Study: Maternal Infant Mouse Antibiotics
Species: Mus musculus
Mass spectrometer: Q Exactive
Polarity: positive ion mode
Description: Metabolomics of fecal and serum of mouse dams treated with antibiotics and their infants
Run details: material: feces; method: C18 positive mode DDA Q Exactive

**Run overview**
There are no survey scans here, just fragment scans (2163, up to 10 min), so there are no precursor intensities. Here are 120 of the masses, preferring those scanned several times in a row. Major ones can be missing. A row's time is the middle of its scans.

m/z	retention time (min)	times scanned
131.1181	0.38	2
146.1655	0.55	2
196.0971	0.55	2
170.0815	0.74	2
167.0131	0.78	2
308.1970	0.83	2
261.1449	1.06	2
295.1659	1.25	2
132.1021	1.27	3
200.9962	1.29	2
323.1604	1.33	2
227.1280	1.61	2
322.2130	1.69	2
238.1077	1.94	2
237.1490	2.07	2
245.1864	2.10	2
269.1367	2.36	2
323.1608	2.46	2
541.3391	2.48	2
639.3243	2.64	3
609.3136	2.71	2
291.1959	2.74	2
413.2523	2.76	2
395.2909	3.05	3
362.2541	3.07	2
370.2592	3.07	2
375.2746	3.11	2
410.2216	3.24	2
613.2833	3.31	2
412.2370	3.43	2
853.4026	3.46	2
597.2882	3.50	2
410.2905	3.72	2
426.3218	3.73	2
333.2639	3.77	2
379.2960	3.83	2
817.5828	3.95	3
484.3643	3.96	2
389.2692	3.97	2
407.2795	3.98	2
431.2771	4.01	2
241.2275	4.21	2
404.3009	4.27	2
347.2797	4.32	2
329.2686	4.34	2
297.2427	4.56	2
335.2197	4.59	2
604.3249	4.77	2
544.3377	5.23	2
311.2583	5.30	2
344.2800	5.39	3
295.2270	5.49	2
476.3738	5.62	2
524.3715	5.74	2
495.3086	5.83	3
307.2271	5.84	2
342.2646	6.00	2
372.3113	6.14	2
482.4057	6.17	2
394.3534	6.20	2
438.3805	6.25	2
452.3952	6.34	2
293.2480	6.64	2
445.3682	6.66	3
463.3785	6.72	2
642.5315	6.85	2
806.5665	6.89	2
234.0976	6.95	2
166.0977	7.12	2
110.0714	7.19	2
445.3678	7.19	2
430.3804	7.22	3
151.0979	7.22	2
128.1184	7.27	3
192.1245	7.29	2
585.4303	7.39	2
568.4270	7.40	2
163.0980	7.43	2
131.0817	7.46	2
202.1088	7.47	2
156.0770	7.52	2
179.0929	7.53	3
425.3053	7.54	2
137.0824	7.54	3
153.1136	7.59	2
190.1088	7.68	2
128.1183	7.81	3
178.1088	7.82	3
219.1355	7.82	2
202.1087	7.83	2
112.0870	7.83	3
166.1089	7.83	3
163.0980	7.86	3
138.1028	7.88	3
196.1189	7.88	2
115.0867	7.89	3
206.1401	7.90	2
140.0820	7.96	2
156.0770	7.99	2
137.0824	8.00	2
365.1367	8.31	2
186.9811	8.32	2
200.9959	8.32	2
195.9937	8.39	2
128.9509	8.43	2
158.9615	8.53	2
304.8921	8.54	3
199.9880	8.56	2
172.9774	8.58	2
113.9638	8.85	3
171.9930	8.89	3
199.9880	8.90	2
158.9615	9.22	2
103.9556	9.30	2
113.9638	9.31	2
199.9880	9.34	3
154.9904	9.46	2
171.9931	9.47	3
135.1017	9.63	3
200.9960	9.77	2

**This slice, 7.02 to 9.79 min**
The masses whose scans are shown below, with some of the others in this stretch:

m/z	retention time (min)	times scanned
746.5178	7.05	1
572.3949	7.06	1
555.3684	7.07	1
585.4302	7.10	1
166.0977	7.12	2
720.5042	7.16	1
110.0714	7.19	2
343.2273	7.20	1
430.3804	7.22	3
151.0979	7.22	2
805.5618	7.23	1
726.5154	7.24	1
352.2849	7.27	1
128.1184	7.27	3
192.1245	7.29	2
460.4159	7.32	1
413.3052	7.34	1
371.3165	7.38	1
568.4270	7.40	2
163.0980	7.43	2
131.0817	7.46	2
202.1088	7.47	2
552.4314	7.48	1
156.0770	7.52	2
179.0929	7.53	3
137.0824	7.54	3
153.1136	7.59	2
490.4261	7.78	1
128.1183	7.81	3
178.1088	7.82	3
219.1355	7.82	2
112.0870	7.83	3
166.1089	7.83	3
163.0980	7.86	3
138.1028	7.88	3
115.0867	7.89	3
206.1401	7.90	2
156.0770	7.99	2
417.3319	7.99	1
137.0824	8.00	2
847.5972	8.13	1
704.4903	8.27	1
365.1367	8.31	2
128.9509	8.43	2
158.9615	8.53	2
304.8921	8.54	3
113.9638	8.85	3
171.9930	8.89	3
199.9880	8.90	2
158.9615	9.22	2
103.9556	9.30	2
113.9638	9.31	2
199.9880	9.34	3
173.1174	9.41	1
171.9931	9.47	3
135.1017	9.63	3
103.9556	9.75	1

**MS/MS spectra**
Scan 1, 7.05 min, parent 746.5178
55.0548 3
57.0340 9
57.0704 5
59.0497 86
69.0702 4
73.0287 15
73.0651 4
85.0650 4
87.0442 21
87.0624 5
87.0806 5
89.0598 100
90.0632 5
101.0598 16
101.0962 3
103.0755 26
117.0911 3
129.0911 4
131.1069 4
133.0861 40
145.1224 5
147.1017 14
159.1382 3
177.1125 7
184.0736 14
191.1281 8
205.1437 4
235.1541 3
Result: Small ions: 147.1017 C7H15O3+, 145.1224 C8H17O2+, 133.0861 C6H13O3+, 103.0755 C5H11O2+, 101.0598 C5H9O2+, 89.0598 C4H9O2+, 87.0806 C5H11O+, 87.0442 C4H7O2+, 73.0287 C3H5O2+, 59.0497 C3H7O+, 57.0340 C3H5O+. Candidate ion formulas, none certain: C41H73NNaO9+ 0.18. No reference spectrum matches.

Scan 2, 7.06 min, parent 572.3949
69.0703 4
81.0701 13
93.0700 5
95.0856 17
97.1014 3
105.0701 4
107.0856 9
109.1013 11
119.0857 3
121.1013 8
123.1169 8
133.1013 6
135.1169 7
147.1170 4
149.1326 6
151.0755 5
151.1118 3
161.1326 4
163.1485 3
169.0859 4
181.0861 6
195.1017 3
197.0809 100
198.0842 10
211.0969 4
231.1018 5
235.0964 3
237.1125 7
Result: Tentative composition C34H54NO6+.
Annotated peaks: m/z 237.1125 C13H17O4+; m/z 231.1018 C14H15O3+; m/z 197.0809 C10H13O4+; m/z 181.0861 C10H13O3+; m/z 151.0755 C9H11O2+; m/z 149.1326 C11H17+; m/z 135.1169 C10H15+; m/z 133.1013 C10H13+; m/z 123.1169 C9H15+; m/z 109.1013 C8H13+; m/z 107.0856 C8H11+; m/z 95.0856 C7H11+; m/z 93.0700 C7H9+; m/z 81.0701 C6H9+

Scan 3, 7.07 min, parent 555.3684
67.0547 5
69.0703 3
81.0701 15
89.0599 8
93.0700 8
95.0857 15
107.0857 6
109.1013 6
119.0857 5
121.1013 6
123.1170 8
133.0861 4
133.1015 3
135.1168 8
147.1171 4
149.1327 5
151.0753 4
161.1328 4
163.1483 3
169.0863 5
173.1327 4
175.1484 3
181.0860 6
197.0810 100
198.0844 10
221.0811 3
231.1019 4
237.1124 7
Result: Composition C34H51O6+; not identified further.
Annotated peaks: m/z 237.1124 C13H17O4+; m/z 197.0810 C10H13O4+; m/z 181.0860 C10H13O3+; m/z 173.1327 C13H17+; m/z 169.0863 C9H13O3+; m/z 161.1328 C12H17+; m/z 151.0753 C9H11O2+; m/z 149.1327 C11H17+; m/z 135.1168 C10H15+; m/z 123.1170 C9H15+; m/z 119.0857 C9H11+; m/z 109.1013 C8H13+; m/z 107.0857 C8H11+; m/z 95.0857 C7H11+; m/z 93.0700 C7H9+; m/z 81.0701 C6H9+; m/z 67.0547 C5H7+

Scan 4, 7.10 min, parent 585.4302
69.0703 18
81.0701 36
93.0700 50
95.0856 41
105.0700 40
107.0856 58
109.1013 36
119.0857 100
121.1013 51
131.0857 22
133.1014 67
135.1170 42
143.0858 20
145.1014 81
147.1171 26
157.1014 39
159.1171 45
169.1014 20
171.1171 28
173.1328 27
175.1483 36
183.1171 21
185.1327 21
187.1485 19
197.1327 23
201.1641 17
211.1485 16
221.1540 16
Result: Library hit: Antheraxanthin; C40H56O3; [M+H]+; CC(C=CC=C(C)C=CC1=C(C)CC(O)CC1(C)C)=CC=CC=C(C)C=CC=C(C)C=CC12OC1(C)CC(O)CC2(C)C. Compound class: Lipids and lipid-like molecules / Prenol lipids.
Annotated peaks: m/z 221.1540 C14H21O2+ (*C=C(C)C=CC12OC1(C)CC(O)CC2(C)C); m/z 211.1485 C16H19+; m/z 201.1641 C15H21+; m/z 197.1327 C15H17+; m/z 187.1485 C14H19+; m/z 185.1327 C14H17+; m/z 183.1171 C14H15+; m/z 175.1483 C13H19+; m/z 173.1328 C13H17+; m/z 171.1171 C13H15+; m/z 169.1014 C13H13+; m/z 159.1171 C12H15+; m/z 157.1014 C12H13+; m/z 147.1171 C11H15+; m/z 145.1014 C11H13+; m/z 143.0858 C11H11+; m/z 135.1170 C10H15+; m/z 133.1014 C10H13+; m/z 131.0857 C10H11+; m/z 119.0857 C9H11+; m/z 109.1013 C8H13+; m/z 107.0856 C8H11+; m/z 105.0700 C8H9+; m/z 95.0856 C7H11+; m/z 93.0700 C7H9+

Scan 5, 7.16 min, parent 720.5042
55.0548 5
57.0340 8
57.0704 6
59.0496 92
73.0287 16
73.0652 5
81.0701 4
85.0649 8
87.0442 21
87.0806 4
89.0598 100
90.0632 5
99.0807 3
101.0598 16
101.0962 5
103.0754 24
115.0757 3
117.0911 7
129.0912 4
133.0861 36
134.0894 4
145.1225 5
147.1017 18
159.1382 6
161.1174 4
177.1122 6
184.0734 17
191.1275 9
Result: Small ions: 159.1382 C9H19O2+, 147.1017 C7H15O3+, 133.0861 C6H13O3+, 117.0911 C6H13O2+, 103.0754 C5H11O2+, 101.0962 C6H13O+, 101.0598 C5H9O2+, 89.0598 C4H9O2+, 87.0442 C4H7O2+, 85.0649 C5H9O+, 73.0287 C3H5O2+, 59.0496 C3H7O+, 57.0704 C4H9+, 57.0340 C3H5O+, 55.0548 C4H7+. Candidate ion formulas, none certain: C41H70NO9+ 0.48. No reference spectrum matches.

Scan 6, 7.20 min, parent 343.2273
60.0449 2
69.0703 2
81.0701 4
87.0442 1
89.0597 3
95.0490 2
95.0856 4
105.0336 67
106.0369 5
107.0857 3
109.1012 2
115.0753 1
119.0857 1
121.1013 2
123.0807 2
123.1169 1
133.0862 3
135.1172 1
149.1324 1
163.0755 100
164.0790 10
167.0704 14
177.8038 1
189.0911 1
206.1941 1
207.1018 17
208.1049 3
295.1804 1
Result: C22H31O3+; most likely C22H30O3 as [M+H]+. No structure assigned.
Annotated peaks: m/z 207.1018 C12H15O3+; m/z 167.0704 C9H11O3+; m/z 163.0755 C10H11O2+; m/z 105.0336 C7H5O+

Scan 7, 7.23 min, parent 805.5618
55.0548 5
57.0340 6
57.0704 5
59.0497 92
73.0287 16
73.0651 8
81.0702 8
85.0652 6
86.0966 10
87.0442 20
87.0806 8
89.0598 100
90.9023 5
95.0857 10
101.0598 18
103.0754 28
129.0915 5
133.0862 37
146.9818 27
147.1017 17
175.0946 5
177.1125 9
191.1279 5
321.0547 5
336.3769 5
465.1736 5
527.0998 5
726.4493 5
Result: Small ions: 147.1017 C7H15O3+, 133.0862 C6H13O3+, 103.0754 C5H11O2+, 101.0598 C5H9O2+, 95.0857 C7H11+, 89.0598 C4H9O2+, 87.0806 C5H11O+, 87.0442 C4H7O2+, 86.0966 C5H12N+, 85.0652 C5H9O+, 81.0702 C6H9+, 73.0651 C4H9O+, 73.0287 C3H5O2+, 59.0497 C3H7O+, 57.0340 C3H5O+. No formula scored well. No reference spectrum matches.

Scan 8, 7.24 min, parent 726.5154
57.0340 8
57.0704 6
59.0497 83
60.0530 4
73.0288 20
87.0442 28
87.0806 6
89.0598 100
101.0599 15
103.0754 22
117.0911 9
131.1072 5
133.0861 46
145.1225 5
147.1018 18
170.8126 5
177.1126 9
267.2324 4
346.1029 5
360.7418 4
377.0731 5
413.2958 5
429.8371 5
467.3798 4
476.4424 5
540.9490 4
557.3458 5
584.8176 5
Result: Small ions: 147.1018 C7H15O3+, 133.0861 C6H13O3+, 117.0911 C6H13O2+, 103.0754 C5H11O2+, 101.0599 C5H9O2+, 89.0598 C4H9O2+, 87.0806 C5H11O+, 87.0442 C4H7O2+, 73.0288 C3H5O2+, 59.0497 C3H7O+, 57.0704 C4H9+, 57.0340 C3H5O+. No formula scored well. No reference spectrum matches.

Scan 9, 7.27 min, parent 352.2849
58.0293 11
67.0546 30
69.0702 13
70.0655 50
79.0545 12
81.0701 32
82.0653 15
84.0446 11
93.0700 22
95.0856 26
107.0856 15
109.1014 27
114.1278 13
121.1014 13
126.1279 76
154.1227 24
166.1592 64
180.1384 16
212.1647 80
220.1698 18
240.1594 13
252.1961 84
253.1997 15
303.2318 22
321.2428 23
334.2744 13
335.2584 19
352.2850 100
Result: Composition C21H38NO3+; not identified further.
Annotated peaks: m/z 352.2850 C21H38NO3+ precursor; m/z 335.2584 C21H35O3+ loss of NH3; m/z 334.2744 C21H36NO2+ loss of H2O; m/z 321.2428 C20H33O3+ loss of CH5N; m/z 303.2318 C20H31O2+; m/z 252.1961 C15H26NO2+; m/z 240.1594 C13H22NO3+; m/z 220.1698 C14H22NO+; m/z 212.1647 C12H22NO2+; m/z 180.1384 C11H18NO+; m/z 166.1592 C11H20N+; m/z 154.1227 C9H16NO+; m/z 126.1279 C8H16N+; m/z 114.1278 C7H16N+; m/z 109.1014 C8H13+; m/z 107.0856 C8H11+; m/z 95.0856 C7H11+; m/z 93.0700 C7H9+; m/z 84.0446 C4H6NO+; m/z 82.0653 C5H8N+; m/z 81.0701 C6H9+; m/z 79.0545 C6H7+; m/z 70.0655 C4H8N+; m/z 69.0702 C5H9+; m/z 67.0546 C5H7+; m/z 58.0293 C2H4NO+

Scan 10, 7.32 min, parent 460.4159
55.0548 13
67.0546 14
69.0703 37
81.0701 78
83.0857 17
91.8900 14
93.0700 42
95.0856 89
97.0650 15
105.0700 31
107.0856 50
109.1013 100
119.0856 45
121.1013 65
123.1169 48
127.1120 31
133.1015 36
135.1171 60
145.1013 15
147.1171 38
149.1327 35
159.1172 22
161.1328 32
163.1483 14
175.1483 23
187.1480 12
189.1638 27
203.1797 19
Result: C30H54NO2+; most likely C30H50O2 as [M+NH4]+. No structure assigned. Class: Prenol lipids.
Annotated peaks: m/z 203.1797 C15H23+; m/z 189.1638 C14H21+; m/z 187.1480 C14H19+; m/z 175.1483 C13H19+; m/z 163.1483 C12H19+; m/z 161.1328 C12H17+; m/z 159.1172 C12H15+; m/z 149.1327 C11H17+; m/z 147.1171 C11H15+; m/z 145.1013 C11H13+; m/z 135.1171 C10H15+; m/z 133.1015 C10H13+; m/z 127.1120 C8H15O+; m/z 123.1169 C9H15+; m/z 119.0856 C9H11+; m/z 109.1013 C8H13+; m/z 107.0856 C8H11+; m/z 105.0700 C8H9+; m/z 97.0650 C6H9O+; m/z 95.0856 C7H11+; m/z 93.0700 C7H9+; m/z 83.0857 C6H11+; m/z 81.0701 C6H9+; m/z 69.0703 C5H9+; m/z 67.0546 C5H7+; m/z 55.0548 C4H7+
Structure candidates for C30H50O2 [M+NH4]+, most likely first: diepoxysqualene, CC(=CCCC=C(C)CCC=C(C)CCC1OC1(C)C)CCC=C(C)CCC1OC1(C)C, p=0.20; CC(=CCCC=C(C)CCC1OC1(C)C)CCC=C(C)CCC=C(C)CCC1OC1(C)C, p=0.03; none of these, p=0.77

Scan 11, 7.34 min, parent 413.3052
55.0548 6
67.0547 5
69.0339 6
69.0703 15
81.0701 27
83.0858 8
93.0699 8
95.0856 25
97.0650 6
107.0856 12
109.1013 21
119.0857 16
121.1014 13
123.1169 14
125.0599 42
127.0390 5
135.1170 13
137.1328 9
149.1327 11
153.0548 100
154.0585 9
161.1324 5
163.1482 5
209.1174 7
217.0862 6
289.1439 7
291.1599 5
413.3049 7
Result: Composition C27H41O3+; not identified further. Class: Prenol lipids.
Annotated peaks: m/z 413.3049 C27H41O3+ precursor; m/z 217.0862 C13H13O3+; m/z 209.1174 C12H17O3+; m/z 163.1482 C12H19+; m/z 161.1324 C12H17+; m/z 153.0548 C8H9O3+; m/z 149.1327 C11H17+; m/z 137.1328 C10H17+; m/z 135.1170 C10H15+; m/z 127.0390 C6H7O3+; m/z 125.0599 C7H9O2+; m/z 123.1169 C9H15+; m/z 119.0857 C9H11+; m/z 109.1013 C8H13+; m/z 107.0856 C8H11+; m/z 97.0650 C6H9O+; m/z 95.0856 C7H11+; m/z 93.0699 C7H9+; m/z 83.0858 C6H11+; m/z 81.0701 C6H9+; m/z 69.0703 C5H9+; m/z 69.0339 C4H5O+; m/z 67.0547 C5H7+; m/z 55.0548 C4H7+

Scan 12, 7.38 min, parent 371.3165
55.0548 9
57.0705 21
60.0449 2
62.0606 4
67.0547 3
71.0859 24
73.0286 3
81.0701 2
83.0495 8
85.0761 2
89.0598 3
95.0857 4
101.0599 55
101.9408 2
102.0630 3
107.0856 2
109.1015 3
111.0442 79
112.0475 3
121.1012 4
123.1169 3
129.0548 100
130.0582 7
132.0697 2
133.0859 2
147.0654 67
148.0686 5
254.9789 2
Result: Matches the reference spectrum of Di(2-ethylhexyl) adipate. Formula C22H42O4, ion [M+H]+, structure CCCCC(CC)COC(=O)CCCCC(=O)OCC(CC)CCCC.
Annotated peaks: m/z 147.0654 C6H11O4+; m/z 129.0548 C6H9O3+; m/z 111.0442 C6H7O2+; m/z 101.0599 C5H9O2+; m/z 83.0495 C5H7O+; m/z 71.0859 C5H11+; m/z 57.0705 C4H9+ (*CCCC); m/z 55.0548 C4H7+

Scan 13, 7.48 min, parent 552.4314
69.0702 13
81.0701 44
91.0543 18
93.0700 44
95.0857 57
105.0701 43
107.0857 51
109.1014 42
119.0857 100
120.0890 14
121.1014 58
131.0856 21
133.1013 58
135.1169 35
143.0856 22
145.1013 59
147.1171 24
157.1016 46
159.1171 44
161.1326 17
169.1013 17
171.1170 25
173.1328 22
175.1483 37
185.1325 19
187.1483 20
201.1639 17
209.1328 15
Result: Small ions: 173.1328 C13H17+, 171.1170 C13H15+, 169.1013 C13H13+, 161.1326 C12H17+, 159.1171 C12H15+, 157.1016 C12H13+, 147.1171 C11H15+, 145.1013 C11H13+, 143.0856 C11H11+, 135.1169 C10H15+, 133.1013 C10H13+, 131.0856 C10H11+, 119.0857 C9H11+, 109.1014 C8H13+, 107.0857 C8H11+, 105.0701 C8H9+, 95.0857 C7H11+, 93.0700 C7H9+, 91.0543 C7H7+, 81.0701 C6H9+, 69.0702 C5H9+. Candidate ion formulas, none certain: C38H54N3+ 0.20. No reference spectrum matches.

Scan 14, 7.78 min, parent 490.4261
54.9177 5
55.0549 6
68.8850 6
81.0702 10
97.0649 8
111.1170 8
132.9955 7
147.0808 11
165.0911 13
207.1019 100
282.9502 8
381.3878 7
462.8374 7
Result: Tentatively alpha-TOCHOPHERYL ACETATE, CC(=O)Oc1c(C)c(C)c2c(c1C)CCC(C)(CCCC(C)CCCC(C)CCCC(C)C)O2 or a related isomer (C31H52O3, [M+NH4]+). Class: Prenol lipids.
Annotated peaks: m/z 207.1019 C12H15O3+; m/z 165.0911 C10H13O2+; m/z 147.0808 C10H11O+; m/z 111.1170 C8H15+; m/z 97.0649 C6H9O+; m/z 81.0702 C6H9+; m/z 55.0549 C4H7+
Structure candidates for C31H52O3 [M+NH4]+, most likely first: alpha-TOCHOPHERYL ACETATE, CC(=O)Oc1c(C)c(C)c2c(c1C)CCC(C)(CCCC(C)CCCC(C)CCCC(C)C)O2, p=0.33; CC(=O)Oc1c(C)c(C)c2c(c1C)CCC(C)(CCCCC(C)CCCC(C)CCC(C)C)O2, p=0.08; none of these, p=0.59

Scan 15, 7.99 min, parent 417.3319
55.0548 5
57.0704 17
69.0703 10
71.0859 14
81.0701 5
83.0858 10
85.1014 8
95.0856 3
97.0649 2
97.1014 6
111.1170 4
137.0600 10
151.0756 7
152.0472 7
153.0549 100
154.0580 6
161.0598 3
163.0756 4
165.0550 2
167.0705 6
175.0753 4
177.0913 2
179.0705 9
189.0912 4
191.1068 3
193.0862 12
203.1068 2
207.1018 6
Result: Small ions: 153.0549 C8H9O3+, 151.0756 C9H11O2+, 137.0600 C8H9O2+, 97.1014 C7H13+, 85.1014 C6H13+, 83.0858 C6H11+, 71.0859 C5H11+, 69.0703 C5H9+, 57.0704 C4H9+. No formula scored well. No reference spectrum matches.

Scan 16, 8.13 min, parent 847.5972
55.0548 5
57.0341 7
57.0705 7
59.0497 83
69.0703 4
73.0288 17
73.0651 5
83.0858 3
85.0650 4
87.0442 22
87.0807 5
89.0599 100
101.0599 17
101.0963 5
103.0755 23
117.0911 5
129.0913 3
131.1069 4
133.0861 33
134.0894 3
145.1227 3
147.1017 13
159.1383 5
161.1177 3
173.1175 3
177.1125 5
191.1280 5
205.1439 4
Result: Tentative composition C46H85N2NaO8P+. This ion alone may not settle the call.
Annotated peaks: m/z 205.1439 C10H21O4+; m/z 191.1280 C9H19O4+; m/z 159.1383 C9H19O2+; m/z 147.1017 C7H15O3+; m/z 117.0911 C6H13O2+; m/z 103.0755 C5H11O2+; m/z 101.0963 C6H13O+; m/z 101.0599 C5H9O2+; m/z 87.0807 C5H11O+; m/z 87.0442 C4H7O2+; m/z 73.0651 C4H9O+; m/z 73.0288 C3H5O2+; m/z 59.0497 C3H7O+; m/z 57.0705 C4H9+; m/z 57.0341 C3H5O+; m/z 55.0548 C4H7+

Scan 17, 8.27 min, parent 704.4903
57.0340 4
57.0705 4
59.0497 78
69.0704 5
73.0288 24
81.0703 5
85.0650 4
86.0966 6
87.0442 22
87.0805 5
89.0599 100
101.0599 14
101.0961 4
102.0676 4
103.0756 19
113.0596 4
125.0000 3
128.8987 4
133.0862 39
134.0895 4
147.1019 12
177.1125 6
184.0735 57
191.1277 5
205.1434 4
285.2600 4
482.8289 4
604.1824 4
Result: Small ions: 147.1019 C7H15O3+, 133.0862 C6H13O3+, 103.0756 C5H11O2+, 101.0599 C5H9O2+, 89.0599 C4H9O2+, 87.0442 C4H7O2+, 86.0966 C5H12N+, 73.0288 C3H5O2+, 59.0497 C3H7O+. No formula scored well. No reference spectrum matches.

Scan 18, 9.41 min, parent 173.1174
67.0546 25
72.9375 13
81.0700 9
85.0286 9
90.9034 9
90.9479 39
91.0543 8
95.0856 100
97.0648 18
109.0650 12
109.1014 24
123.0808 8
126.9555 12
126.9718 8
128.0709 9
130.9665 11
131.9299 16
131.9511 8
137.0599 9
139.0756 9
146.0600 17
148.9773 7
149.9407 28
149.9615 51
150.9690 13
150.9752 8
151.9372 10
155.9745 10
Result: C9H17O3+; most likely C9H16O3 as [M+H]+. No structure assigned. Much of the strong signal is not assigned to this ion.

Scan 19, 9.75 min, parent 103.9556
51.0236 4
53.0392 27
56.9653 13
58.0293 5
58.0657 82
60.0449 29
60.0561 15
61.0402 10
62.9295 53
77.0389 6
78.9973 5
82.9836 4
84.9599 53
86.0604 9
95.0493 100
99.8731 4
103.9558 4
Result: No formula scored well. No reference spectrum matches.

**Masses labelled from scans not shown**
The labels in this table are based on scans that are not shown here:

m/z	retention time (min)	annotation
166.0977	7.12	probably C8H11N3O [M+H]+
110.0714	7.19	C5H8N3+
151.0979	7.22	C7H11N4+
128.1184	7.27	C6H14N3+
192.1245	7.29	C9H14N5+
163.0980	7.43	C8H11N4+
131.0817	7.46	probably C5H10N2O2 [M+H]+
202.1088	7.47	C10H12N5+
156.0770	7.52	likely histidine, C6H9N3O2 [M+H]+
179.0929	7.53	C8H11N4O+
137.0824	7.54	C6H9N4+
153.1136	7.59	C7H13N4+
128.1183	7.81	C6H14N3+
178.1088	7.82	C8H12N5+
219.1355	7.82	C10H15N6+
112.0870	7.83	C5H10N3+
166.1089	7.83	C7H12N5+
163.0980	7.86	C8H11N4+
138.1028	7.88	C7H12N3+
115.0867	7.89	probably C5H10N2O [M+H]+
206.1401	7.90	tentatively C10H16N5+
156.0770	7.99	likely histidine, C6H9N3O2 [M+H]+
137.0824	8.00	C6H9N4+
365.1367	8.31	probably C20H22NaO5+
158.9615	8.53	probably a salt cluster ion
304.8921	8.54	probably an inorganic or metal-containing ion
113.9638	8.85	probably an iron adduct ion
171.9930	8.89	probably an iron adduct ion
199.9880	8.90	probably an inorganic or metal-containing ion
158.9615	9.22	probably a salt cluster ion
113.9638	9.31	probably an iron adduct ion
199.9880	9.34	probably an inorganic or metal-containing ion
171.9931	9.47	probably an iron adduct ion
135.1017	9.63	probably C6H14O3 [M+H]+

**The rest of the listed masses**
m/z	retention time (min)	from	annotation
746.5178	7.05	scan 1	unknown
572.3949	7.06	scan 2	tentatively C34H54NO6+
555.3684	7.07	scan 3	C34H51O6+
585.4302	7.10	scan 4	putatively Antheraxanthin, C40H56O3 [M+H]+
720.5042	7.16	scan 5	unknown
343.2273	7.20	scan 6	probably C22H30O3 [M+H]+
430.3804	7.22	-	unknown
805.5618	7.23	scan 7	unknown
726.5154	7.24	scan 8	unknown
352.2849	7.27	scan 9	C21H38NO3+
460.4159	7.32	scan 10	probably C30H50O2 [M+NH4]+
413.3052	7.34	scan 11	C27H41O3+
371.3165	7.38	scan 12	putatively Di(2-ethylhexyl) adipate, C22H42O4 [M+H]+, usually a lab contaminant
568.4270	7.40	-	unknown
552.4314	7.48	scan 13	unknown
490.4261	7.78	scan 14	tentatively alpha-TOCHOPHERYL ACETATE or an isomer, C31H52O3 [M+NH4]+
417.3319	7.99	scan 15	unknown
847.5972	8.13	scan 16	tentatively C46H85N2NaO8P+
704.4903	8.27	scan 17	unknown
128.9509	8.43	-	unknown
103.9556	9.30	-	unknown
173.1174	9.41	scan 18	probably C9H16O3 [M+H]+ (the spectrum may be mixed)
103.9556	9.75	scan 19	unknown